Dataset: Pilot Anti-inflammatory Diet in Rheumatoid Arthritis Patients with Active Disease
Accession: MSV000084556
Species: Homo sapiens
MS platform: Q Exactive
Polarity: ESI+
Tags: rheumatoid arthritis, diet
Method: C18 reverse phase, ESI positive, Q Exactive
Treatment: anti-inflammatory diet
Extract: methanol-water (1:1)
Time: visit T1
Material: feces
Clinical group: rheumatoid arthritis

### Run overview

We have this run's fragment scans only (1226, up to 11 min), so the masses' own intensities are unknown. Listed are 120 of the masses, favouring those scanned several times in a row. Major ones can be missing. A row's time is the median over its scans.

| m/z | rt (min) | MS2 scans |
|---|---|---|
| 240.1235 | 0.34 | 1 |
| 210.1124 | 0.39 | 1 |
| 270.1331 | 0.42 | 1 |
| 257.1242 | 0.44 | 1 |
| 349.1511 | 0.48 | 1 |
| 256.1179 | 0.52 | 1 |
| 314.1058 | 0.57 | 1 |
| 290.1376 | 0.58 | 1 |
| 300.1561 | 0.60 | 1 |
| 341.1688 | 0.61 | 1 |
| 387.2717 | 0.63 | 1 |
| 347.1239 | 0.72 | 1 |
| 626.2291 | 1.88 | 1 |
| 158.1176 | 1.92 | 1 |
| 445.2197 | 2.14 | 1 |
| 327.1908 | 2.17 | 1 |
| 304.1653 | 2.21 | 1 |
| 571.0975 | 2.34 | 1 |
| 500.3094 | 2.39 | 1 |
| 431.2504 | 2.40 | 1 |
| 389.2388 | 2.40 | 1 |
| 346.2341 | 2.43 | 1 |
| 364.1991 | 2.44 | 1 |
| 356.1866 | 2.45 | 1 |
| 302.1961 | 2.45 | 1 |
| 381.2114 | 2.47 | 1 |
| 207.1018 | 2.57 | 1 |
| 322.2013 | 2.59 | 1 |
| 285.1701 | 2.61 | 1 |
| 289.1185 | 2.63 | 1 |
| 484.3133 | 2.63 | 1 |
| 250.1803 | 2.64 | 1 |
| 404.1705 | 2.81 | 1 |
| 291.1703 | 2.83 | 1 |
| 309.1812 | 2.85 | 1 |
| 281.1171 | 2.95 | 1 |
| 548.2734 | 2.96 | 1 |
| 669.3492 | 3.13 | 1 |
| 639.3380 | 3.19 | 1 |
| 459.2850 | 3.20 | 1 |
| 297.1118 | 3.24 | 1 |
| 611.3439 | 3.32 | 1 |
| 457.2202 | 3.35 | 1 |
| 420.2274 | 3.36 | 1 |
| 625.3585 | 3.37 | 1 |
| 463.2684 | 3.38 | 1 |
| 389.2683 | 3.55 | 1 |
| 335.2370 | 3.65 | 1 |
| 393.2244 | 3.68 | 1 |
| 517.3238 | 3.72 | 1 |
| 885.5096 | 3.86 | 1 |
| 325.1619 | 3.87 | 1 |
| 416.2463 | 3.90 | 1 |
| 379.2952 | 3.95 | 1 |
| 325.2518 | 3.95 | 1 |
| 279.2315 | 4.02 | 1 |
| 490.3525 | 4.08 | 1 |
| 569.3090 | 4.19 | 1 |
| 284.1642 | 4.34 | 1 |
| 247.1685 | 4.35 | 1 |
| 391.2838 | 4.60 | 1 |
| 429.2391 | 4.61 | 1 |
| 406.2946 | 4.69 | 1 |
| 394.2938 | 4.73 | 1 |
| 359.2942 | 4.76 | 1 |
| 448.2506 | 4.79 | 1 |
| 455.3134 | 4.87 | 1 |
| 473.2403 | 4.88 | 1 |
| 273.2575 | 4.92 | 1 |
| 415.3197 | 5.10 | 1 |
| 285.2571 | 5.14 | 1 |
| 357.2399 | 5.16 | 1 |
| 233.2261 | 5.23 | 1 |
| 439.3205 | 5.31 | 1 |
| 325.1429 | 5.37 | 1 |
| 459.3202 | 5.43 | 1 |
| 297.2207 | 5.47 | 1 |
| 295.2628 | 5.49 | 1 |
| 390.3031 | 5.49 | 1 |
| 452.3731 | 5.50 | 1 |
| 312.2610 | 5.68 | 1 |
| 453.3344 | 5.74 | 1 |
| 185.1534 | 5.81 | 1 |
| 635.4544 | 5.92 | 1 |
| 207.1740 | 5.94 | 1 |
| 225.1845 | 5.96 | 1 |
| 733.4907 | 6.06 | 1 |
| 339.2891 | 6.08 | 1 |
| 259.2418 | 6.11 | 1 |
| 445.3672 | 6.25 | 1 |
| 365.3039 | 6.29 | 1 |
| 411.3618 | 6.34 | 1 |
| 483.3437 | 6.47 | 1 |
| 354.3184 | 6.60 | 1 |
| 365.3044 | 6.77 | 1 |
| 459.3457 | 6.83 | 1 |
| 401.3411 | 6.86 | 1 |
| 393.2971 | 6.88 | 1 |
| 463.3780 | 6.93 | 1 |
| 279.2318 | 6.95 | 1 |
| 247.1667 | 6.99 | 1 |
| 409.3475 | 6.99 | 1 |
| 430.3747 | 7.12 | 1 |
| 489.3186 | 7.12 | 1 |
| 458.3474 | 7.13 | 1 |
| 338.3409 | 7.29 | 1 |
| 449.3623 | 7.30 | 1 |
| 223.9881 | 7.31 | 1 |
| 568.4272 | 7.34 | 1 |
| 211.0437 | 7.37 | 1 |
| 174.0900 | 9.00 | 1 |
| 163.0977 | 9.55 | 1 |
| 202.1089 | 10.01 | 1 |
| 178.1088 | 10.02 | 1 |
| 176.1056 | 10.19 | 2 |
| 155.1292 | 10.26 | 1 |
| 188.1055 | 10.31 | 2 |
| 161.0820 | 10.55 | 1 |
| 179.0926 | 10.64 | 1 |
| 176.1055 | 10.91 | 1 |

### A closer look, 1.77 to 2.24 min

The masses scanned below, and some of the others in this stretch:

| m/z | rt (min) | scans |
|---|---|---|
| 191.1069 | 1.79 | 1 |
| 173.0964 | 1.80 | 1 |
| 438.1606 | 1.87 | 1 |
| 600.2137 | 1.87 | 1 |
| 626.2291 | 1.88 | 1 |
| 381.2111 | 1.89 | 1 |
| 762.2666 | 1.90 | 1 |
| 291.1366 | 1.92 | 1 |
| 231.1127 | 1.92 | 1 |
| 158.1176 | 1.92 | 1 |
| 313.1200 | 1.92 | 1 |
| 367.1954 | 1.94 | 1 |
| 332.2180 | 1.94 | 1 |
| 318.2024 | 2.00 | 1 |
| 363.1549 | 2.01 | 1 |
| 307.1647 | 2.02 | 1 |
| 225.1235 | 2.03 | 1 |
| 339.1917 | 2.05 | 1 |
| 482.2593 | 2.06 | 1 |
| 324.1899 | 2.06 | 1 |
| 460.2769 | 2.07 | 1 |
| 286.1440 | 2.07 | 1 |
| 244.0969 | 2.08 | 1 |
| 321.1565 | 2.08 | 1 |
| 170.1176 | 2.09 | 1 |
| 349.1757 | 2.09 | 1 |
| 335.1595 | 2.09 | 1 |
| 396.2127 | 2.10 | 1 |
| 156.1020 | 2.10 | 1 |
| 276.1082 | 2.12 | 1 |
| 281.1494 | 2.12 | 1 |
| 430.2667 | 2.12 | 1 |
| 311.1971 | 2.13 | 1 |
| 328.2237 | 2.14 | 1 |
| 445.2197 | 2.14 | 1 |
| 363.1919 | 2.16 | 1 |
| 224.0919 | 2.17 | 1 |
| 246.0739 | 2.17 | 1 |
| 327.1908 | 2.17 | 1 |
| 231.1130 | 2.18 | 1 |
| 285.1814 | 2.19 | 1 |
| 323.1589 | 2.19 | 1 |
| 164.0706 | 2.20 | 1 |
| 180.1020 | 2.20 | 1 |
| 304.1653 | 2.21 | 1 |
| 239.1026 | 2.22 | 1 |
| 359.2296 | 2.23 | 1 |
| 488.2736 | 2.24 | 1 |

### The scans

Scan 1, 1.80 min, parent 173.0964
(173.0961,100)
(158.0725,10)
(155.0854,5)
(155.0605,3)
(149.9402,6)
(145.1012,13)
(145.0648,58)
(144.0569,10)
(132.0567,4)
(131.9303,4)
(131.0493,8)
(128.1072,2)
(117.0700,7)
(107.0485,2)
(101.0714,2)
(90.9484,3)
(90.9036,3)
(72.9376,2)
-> The ion is C12H13O+.
Annotated peaks:
m/z 117.0700 C9H9+
m/z 131.0493 C9H7O+
m/z 144.0569 C10H8O+•
m/z 145.0648 C10H9O+
m/z 145.1012 C11H13+
m/z 155.0854 C12H11+
m/z 158.0725 C11H10O+•
m/z 173.0961 C12H13O+ (precursor)

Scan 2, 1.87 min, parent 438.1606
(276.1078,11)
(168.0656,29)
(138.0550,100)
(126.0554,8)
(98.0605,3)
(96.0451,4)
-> The ion is C17H28NO12+. Class: Organooxygen compounds.
Annotated peaks:
m/z 126.0554 C6H8NO2+
m/z 138.0550 C7H8NO2+
m/z 168.0656 C8H10NO3+
m/z 276.1078 C11H18NO7+

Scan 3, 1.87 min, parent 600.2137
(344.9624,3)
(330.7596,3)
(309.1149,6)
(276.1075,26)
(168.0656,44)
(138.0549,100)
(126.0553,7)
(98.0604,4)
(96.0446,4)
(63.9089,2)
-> The ion is C23H38NO17+.
Annotated peaks:
m/z 126.0553 C6H8NO2+
m/z 138.0549 C7H8NO2+
m/z 168.0656 C8H10NO3+
m/z 276.1075 C11H18NO7+

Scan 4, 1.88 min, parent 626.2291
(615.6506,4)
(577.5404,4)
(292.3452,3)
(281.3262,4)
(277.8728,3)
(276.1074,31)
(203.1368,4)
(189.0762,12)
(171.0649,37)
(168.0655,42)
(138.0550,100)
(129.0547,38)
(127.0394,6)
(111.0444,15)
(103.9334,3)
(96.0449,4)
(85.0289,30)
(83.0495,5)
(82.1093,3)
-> The ion is C25H40NO17+. Class: Organooxygen compounds.
Annotated peaks:
m/z 83.0495 C5H7O+
m/z 85.0289 C4H5O2+
m/z 111.0444 C6H7O2+
m/z 127.0394 C6H7O3+
m/z 129.0547 C6H9O3+
m/z 138.0550 C7H8NO2+
m/z 168.0655 C8H10NO3+
m/z 171.0649 C8H11O4+
m/z 189.0762 C8H13O5+
m/z 276.1074 C11H18NO7+

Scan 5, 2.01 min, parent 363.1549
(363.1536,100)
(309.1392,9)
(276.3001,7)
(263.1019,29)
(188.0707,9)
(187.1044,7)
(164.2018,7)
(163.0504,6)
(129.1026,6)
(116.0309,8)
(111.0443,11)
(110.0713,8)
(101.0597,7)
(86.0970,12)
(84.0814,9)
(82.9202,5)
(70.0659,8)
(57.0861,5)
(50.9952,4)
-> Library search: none. Formula candidates: C18H23N2O6+, score 0.39. Small ions: 129.1026 C6H13N2O+, 111.0443 C6H7O2+, 110.0713 C5H8N3+, 101.0597 C5H9O2+, 86.0970 C5H12N+, 84.0814 C5H10N+, 70.0659 C4H8N+. Often a marker: 110.0713 (histidine immonium), 86.0970 (leucine or isoleucine immonium), 84.0814 (lysine or pipecolate immonium); isomers are possible.

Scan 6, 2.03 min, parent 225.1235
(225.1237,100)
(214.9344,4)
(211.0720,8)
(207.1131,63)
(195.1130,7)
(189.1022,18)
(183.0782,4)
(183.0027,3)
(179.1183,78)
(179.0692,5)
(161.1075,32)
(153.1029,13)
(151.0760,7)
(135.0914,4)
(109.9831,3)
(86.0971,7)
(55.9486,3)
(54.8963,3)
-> The ion is C11H17N2O3+.
Annotated peaks:
m/z 86.0971 C5H12N+
m/z 135.0914 C8H11N2+
m/z 151.0760 C9H11O2+
m/z 153.1029 C8H13N2O+
m/z 161.1075 C10H13N2+
m/z 179.1183 C10H15N2O+
m/z 189.1022 C11H13N2O+
m/z 195.1130 C10H15N2O2+
m/z 207.1131 C11H15N2O2+
m/z 225.1237 C11H17N2O3+ (precursor)

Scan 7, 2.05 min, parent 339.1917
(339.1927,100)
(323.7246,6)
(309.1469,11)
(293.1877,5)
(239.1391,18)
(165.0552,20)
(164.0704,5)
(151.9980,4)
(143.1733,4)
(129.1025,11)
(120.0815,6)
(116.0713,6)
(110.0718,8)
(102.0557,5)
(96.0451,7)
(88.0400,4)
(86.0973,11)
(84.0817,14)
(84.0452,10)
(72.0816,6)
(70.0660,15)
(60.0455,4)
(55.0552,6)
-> The ion is C17H27N2O5+.
Annotated peaks:
m/z 55.0552 C4H7+
m/z 60.0455 C2H6NO+
m/z 70.0660 C4H8N+
m/z 72.0816 C4H10N+
m/z 84.0452 C4H6NO+
m/z 84.0817 C5H10N+
m/z 86.0973 C5H12N+
m/z 88.0400 C3H6NO2+
m/z 96.0451 C5H6NO+
m/z 102.0557 C4H8NO2+
m/z 116.0713 C5H10NO2+
m/z 120.0815 C8H10N+
m/z 129.1025 C6H13N2O+
m/z 164.0704 C9H10NO2+
m/z 165.0552 C9H9O3+
m/z 239.1391 C12H19N2O3+
m/z 339.1927 C17H27N2O5+ (precursor)

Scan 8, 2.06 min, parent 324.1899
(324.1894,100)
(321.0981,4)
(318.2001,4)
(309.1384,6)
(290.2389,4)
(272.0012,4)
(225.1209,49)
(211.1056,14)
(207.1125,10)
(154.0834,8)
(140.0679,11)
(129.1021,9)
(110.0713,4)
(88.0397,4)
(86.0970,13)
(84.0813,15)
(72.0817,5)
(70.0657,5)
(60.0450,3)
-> Ion C14H27N3NaO4+, likely [M+Na]+ of C14H27N3O4; structure open.
Possible structures for C14H27N3O4 [M+Na]+ (probability):
8% Leu-Ala-Val, CC(C)CC(N)C(=O)NC(C)C(=O)NC(C(=O)O)C(C)C
7% Ile-Ala-Val, CCC(C)C(N)C(=O)NC(C)C(=O)NC(C(=O)O)C(C)C
6% Ala-Leu-Val, CC(C)CC(NC(=O)C(C)N)C(=O)NC(C(=O)O)C(C)C
5% Ala-Ile-Val, CCC(C)C(NC(=O)C(C)N)C(=O)NC(C(=O)O)C(C)C
74% none of these
Annotated peaks:
m/z 60.0450 C2H6NO+
m/z 70.0657 C4H8N+
m/z 72.0817 C4H10N+
m/z 84.0813 C5H10N+
m/z 86.0970 C5H12N+
m/z 88.0397 C3H6NO2+
m/z 110.0713 C5H8N3+
m/z 129.1021 C6H13N2O+
m/z 140.0679 C5H11NNaO2+
m/z 207.1125 C11H15N2O2+
m/z 211.1056 C8H16N2NaO3+
m/z 225.1209 C9H18N2NaO3+
m/z 324.1894 C14H27N3NaO4+ (precursor)

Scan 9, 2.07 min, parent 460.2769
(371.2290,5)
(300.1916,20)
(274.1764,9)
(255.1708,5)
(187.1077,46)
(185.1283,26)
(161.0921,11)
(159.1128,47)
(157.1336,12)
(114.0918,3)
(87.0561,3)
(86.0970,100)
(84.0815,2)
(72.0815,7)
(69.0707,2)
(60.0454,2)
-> Ion C20H38N5O7+, likely [M+H]+ of C20H37N5O7; structure open. Class: Carboxylic acids and derivatives.
Possible structures for C20H37N5O7 [M+H]+ (probability):
11% CCC(C)C(NC(=O)C(NC(=O)C(N)CO)C(C)C)C(=O)NC(C)C(=O)NC(C)C(=O)O (in silico)
89% none of these
Annotated peaks:
m/z 72.0815 C4H10N+
m/z 86.0970 C5H12N+
m/z 157.1336 C8H17N2O+
m/z 159.1128 C7H15N2O2+
m/z 161.0921 C6H13N2O3+
m/z 185.1283 C9H17N2O2+
m/z 187.1077 C8H15N2O3+
m/z 255.1708 C13H23N2O3+
m/z 274.1764 C12H24N3O4+
m/z 300.1916 C14H26N3O4+
m/z 371.2290 C17H31N4O5+

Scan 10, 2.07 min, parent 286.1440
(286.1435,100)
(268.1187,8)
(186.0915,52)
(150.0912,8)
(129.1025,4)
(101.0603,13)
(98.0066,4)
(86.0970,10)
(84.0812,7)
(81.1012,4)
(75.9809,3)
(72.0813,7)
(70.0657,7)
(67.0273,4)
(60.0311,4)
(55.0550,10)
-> The ion is C17H20NO3+.
Annotated peaks:
m/z 55.0550 C4H7+
m/z 70.0657 C4H8N+
m/z 72.0813 C4H10N+
m/z 84.0812 C5H10N+
m/z 86.0970 C5H12N+
m/z 101.0603 C5H9O2+
m/z 150.0912 C9H12NO+
m/z 186.0915 C12H12NO+
m/z 286.1435 C17H20NO3+ (precursor)

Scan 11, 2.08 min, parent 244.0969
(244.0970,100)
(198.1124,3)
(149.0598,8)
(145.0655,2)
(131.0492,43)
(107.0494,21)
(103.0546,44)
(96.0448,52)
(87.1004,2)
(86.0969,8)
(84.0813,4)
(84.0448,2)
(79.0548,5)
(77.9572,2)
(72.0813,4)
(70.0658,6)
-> The ion is C14H14NO3+. Class: Phenylpropanoic acids.
Annotated peaks:
m/z 70.0658 C4H8N+
m/z 79.0548 C6H7+
m/z 84.0448 C4H6NO+
m/z 96.0448 C5H6NO+
m/z 103.0546 C8H7+
m/z 107.0494 C7H7O+
m/z 131.0492 C9H7O+
m/z 149.0598 C9H9O2+
m/z 244.0970 C14H14NO3+ (precursor)

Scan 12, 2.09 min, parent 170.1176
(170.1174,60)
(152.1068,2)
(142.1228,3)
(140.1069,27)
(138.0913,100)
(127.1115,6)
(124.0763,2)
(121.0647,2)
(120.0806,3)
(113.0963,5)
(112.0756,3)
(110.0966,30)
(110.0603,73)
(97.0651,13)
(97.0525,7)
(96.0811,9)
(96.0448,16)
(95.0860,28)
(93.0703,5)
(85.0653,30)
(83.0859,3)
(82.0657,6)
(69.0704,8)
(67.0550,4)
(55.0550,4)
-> The ion is C9H16NO2+.
Annotated peaks:
m/z 55.0550 C4H7+
m/z 69.0704 C5H9+
m/z 82.0657 C5H8N+
m/z 85.0653 C5H9O+
m/z 93.0703 C7H9+
m/z 95.0860 C7H11+
m/z 96.0448 C5H6NO+
m/z 96.0811 C6H10N+
m/z 97.0651 C6H9O+
m/z 110.0603 C6H8NO+
m/z 110.0966 C7H12N+
m/z 113.0963 C7H13O+
m/z 127.1115 C8H15O+
m/z 138.0913 C8H12NO+
m/z 140.1069 C8H14NO+
m/z 170.1174 C9H16NO2+ (precursor)

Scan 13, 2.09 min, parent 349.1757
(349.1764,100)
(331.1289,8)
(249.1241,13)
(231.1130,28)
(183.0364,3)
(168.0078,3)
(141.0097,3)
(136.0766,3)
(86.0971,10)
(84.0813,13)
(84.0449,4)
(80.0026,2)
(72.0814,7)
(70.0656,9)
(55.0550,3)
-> The ion is C18H25N2O5+.
Annotated peaks:
m/z 55.0550 C4H7+
m/z 70.0656 C4H8N+
m/z 72.0814 C4H10N+
m/z 84.0449 C4H6NO+
m/z 84.0813 C5H10N+
m/z 86.0971 C5H12N+
m/z 136.0766 C8H10NO+
m/z 231.1130 C13H15N2O2+
m/z 249.1241 C13H17N2O3+
m/z 349.1764 C18H25N2O5+ (precursor)

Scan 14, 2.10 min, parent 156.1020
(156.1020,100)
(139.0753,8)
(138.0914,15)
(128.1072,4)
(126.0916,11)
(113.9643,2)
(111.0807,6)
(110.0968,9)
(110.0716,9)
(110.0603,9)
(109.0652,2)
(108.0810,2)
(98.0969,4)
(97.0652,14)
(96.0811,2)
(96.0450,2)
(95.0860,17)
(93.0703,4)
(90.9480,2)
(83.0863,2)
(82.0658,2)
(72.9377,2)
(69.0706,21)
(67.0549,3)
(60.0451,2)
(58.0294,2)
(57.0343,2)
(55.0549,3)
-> The ion is C8H14NO2+.
Annotated peaks:
m/z 55.0549 C4H7+
m/z 57.0343 C3H5O+
m/z 58.0294 C2H4NO+
m/z 60.0451 C2H6NO+
m/z 67.0549 C5H7+
m/z 69.0706 C5H9+
m/z 82.0658 C5H8N+
m/z 83.0863 C6H11+
m/z 93.0703 C7H9+
m/z 95.0860 C7H11+
m/z 96.0450 C5H6NO+
m/z 96.0811 C6H10N+
m/z 97.0652 C6H9O+
m/z 98.0969 C6H12N+
m/z 108.0810 C7H10N+
m/z 109.0652 C7H9O+
m/z 110.0603 C6H8NO+
m/z 110.0968 C7H12N+
m/z 111.0807 C7H11O+
m/z 126.0916 C7H12NO+
m/z 128.1072 C7H14NO+
m/z 138.0914 C8H12NO+
m/z 139.0753 C8H11O2+
m/z 156.1020 C8H14NO2+ (precursor)

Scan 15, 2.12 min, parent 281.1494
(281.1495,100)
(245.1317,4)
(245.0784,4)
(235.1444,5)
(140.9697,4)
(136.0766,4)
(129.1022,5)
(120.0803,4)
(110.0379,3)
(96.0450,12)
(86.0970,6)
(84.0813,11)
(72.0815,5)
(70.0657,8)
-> The ion is C14H21N2O4+.
Possible structures for C14H20N2O4 [M+H]+ (probability):
13% 2-(5-aminopentanoylamino)-3-(4-hydroxyphenyl)propanoic acid, NCCCCC(=O)NC(Cc1ccc(O)cc1)C(=O)O
6% O=C(O)C1CCCN1C(=O)C1CCCN1C(=O)C1CC1
4% Val-Tyr, CC(C)C(N)C(=O)NC(Cc1ccc(O)cc1)C(=O)O
4% 3-methyl-2-(4-pyridin-3-yloxybutanoylamino)butanoic acid, CC(C)C(NC(=O)CCCOc1cccnc1)C(=O)O
3% Tyrosyl-Valine, CC(C)C(NC(=O)C(N)Cc1ccc(O)cc1)C(=O)O
70% none of these
Annotated peaks:
m/z 70.0657 C4H8N+
m/z 72.0815 C4H10N+
m/z 84.0813 C5H10N+
m/z 86.0970 C5H12N+
m/z 96.0450 C5H6NO+
m/z 120.0803 C8H10N+
m/z 129.1022 C6H13N2O+
m/z 136.0766 C8H10NO+
m/z 235.1444 C13H19N2O2+
m/z 281.1495 C14H21N2O4+ (precursor)

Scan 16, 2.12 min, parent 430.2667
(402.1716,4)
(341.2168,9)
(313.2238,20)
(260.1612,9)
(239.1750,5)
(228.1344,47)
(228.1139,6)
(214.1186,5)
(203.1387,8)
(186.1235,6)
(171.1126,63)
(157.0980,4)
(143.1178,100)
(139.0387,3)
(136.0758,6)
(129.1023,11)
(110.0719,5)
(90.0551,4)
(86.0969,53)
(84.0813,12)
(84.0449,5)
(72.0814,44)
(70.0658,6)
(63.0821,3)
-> Ion C19H36N5O6+, likely [M+H]+ of C19H35N5O6; structure open. Class: Polypeptides.
Annotated peaks:
m/z 70.0658 C4H8N+
m/z 72.0814 C4H10N+
m/z 84.0449 C4H6NO+
m/z 84.0813 C5H10N+
m/z 86.0969 C5H12N+
m/z 110.0719 C5H8N3+
m/z 129.1023 C6H13N2O+
m/z 136.0758 C8H10NO+
m/z 143.1178 C7H15N2O+
m/z 157.0980 C7H13N2O2+
m/z 171.1126 C8H15N2O2+
m/z 186.1235 C8H16N3O2+
m/z 203.1387 C9H19N2O3+
m/z 214.1186 C9H16N3O3+
m/z 228.1139 C13H14N3O+
m/z 228.1344 C10H18N3O3+
m/z 239.1750 C13H23N2O2+
m/z 260.1612 C11H22N3O4+
m/z 313.2238 C15H29N4O3+

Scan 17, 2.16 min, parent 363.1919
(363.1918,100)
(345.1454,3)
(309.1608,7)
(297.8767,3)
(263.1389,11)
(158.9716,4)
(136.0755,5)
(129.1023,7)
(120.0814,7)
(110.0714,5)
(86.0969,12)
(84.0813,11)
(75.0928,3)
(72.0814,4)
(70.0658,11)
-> Ion C19H27N2O5+, likely [M+H]+ of C19H26N2O5; structure open. A better scan would help confirm this.
Annotated peaks:
m/z 70.0658 C4H8N+
m/z 72.0814 C4H10N+
m/z 84.0813 C5H10N+
m/z 86.0969 C5H12N+
m/z 120.0814 C8H10N+
m/z 129.1023 C6H13N2O+
m/z 136.0755 C8H10NO+
m/z 263.1389 C14H19N2O3+
m/z 309.1608 C19H21N2O2+
m/z 363.1918 C19H27N2O5+ (precursor)

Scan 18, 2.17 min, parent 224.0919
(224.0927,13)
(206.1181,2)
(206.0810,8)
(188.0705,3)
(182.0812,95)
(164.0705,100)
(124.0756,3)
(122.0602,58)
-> Ion C11H14NO4+, likely [M+H]+ of C11H13NO4; structure open. Class: Phenylpropanoic acids.
Possible structures for C11H13NO4 [M+H]+ (probability):
26% 3-(3-acetamido-4-hydroxyphenyl)propanoic acid, CC(=O)Nc1cc(CCC(=O)O)ccc1O
74% none of these
Annotated peaks:
m/z 122.0602 C7H8NO+
m/z 164.0705 C9H10NO2+
m/z 182.0812 C9H12NO3+
m/z 206.0810 C11H12NO3+
m/z 224.0927 C11H14NO4+ (precursor)

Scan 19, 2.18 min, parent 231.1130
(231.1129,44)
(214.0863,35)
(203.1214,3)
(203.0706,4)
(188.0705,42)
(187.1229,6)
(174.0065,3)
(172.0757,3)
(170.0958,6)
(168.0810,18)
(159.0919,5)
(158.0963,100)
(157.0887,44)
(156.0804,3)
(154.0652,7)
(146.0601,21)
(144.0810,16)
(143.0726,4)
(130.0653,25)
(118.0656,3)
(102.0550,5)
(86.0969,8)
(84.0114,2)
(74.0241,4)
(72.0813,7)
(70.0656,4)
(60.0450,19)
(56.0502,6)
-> Putatively Tetrahydroharman-3-carboxylic acid (C13H14N2O2, [M+H]+): CC1NC(C(=O)O)Cc2c1[nH]c1ccccc21.
Annotated peaks:
m/z 56.0502 C3H6N+
m/z 74.0241 C2H4NO2+
m/z 102.0550 C4H8NO2+
m/z 118.0656 C8H8N+
m/z 130.0653 C9H8N+ indolylmethyl (quinolinium)
m/z 144.0810 C10H10N+
m/z 146.0601 C9H8NO+
m/z 154.0652 C11H8N+
m/z 157.0887 C11H11N+•
m/z 158.0963 C11H12N+
m/z 168.0810 C12H10N+
m/z 170.0958 C12H12N+
m/z 172.0757 C11H10NO+
m/z 187.1229 C12H15N2+
m/z 188.0705 C11H10NO2+
m/z 214.0863 C13H12NO2+
m/z 231.1129 C13H15N2O2+ (precursor)

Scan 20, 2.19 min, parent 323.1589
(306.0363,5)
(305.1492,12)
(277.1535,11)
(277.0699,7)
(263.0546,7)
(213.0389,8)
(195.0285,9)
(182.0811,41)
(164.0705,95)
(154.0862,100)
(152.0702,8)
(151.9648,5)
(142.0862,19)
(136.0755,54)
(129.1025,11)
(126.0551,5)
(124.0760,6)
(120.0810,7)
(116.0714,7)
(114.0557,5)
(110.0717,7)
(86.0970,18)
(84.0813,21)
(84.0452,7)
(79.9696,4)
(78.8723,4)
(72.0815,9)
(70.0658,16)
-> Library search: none. Formula candidates: C16H23N2O5+, score 0.65. If right, neutral C16H22N2O5, [M+H]+. Under C16H23N2O5+: fragments: 305.1492 C16H21N2O4+, 195.0285 C9H7O5+, 182.0811 C9H12NO3+, 164.0705 C9H10NO2+, 154.0862 C8H12NO2+, 152.0702 C8H10NO2+, 142.0862 C7H12NO2+, 136.0755 C8H10NO+, 129.1025 C6H13N2O+, 126.0551 C6H8NO2+, 124.0760 C7H10NO+, 120.0810 C8H10N+, 116.0714 C5H10NO2+, 114.0557 C5H8NO2+, 86.0970 C5H12N+, 84.0813 C5H10N+, 84.0452 C4H6NO+, 72.0815 C4H10N+, 70.0658 C4H8N+. Neutral losses: H2O to 305.1492, CH2O2 to 277.1535.

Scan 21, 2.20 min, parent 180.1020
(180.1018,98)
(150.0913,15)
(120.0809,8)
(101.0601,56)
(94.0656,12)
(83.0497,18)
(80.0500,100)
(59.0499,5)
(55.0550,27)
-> The ion is C10H14NO2+.
Possible structures for C10H14NO2 [M]+ (probability):
29% carboxybutylpyridinium, O=C(O)CCCC[n+]1ccccc1
71% none of these
Annotated peaks:
m/z 55.0550 C4H7+
m/z 59.0499 C3H7O+
m/z 80.0500 C5H6N+
m/z 83.0497 C5H7O+
m/z 94.0656 C6H8N+
m/z 101.0601 C5H9O2+
m/z 120.0809 C8H10N+
m/z 150.0913 C9H12NO+
m/z 180.1018 C10H14NO2+ (precursor)

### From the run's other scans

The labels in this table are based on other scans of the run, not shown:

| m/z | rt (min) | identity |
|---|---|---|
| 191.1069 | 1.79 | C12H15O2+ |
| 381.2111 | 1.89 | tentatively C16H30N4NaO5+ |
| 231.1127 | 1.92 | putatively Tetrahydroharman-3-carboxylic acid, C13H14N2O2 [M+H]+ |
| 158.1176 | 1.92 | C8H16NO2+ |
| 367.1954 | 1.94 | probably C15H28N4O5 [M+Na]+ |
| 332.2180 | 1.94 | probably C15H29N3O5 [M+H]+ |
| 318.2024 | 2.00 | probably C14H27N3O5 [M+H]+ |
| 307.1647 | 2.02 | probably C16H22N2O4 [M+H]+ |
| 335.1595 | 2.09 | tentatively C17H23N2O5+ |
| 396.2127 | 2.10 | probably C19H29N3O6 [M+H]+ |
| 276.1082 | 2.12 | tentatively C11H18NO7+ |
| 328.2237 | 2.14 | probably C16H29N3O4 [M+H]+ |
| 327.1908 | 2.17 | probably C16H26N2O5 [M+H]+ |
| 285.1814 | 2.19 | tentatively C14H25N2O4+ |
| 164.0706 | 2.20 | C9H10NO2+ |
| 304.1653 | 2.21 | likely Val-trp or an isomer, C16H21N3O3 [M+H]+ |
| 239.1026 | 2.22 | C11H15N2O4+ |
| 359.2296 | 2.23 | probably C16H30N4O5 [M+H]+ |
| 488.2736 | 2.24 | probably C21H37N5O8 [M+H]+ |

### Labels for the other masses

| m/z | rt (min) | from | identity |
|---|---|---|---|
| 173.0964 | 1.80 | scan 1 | C12H13O+ |
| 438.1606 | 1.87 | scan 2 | C17H28NO12+ |
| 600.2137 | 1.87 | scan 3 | C23H38NO17+ |
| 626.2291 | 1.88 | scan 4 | C25H40NO17+ |
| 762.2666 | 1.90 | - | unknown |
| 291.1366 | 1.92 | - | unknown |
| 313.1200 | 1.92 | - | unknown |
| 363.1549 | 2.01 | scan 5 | unknown |
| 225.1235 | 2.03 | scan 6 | C11H17N2O3+ |
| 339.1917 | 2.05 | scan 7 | C17H27N2O5+ |
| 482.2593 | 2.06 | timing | probably [M+Na]+ of the molecule that gives 460.2769 (C20H37N5O7) |
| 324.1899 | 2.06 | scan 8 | probably C14H27N3O4 [M+Na]+ |
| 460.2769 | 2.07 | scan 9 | probably C20H37N5O7 [M+H]+ |
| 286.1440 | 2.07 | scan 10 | C17H20NO3+ |
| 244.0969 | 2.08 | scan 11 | C14H14NO3+ |
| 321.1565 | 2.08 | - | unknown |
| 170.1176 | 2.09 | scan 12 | C9H16NO2+ |
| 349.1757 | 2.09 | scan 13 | C18H25N2O5+ |
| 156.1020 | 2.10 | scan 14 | C8H14NO2+ |
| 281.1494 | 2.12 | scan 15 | C14H21N2O4+ |
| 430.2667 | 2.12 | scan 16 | probably C19H35N5O6 [M+H]+ |
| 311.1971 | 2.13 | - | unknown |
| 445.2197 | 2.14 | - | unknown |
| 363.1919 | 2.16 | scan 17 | probably C19H26N2O5 [M+H]+ |
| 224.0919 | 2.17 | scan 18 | probably C11H13NO4 [M+H]+ |
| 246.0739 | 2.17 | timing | probably [M+Na]+ of the molecule that gives 224.0919 (C11H13NO4) |
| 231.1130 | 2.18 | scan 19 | putatively Tetrahydroharman-3-carboxylic acid, C13H14N2O2 [M+H]+ |
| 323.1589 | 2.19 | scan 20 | unknown |
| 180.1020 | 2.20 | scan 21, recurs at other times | C10H14NO2+ (perhaps background, or a peak's tail) |

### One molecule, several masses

- At 2.07 min, 2 masses probably come from one molecule, C20H37N5O7: 460.2769 [M+H]+ and 482.2593 [M+Na]+.
- At 2.17 min, 2 masses probably come from one molecule, C11H13NO4: 224.0919 [M+H]+ and 246.0739 [M+Na]+.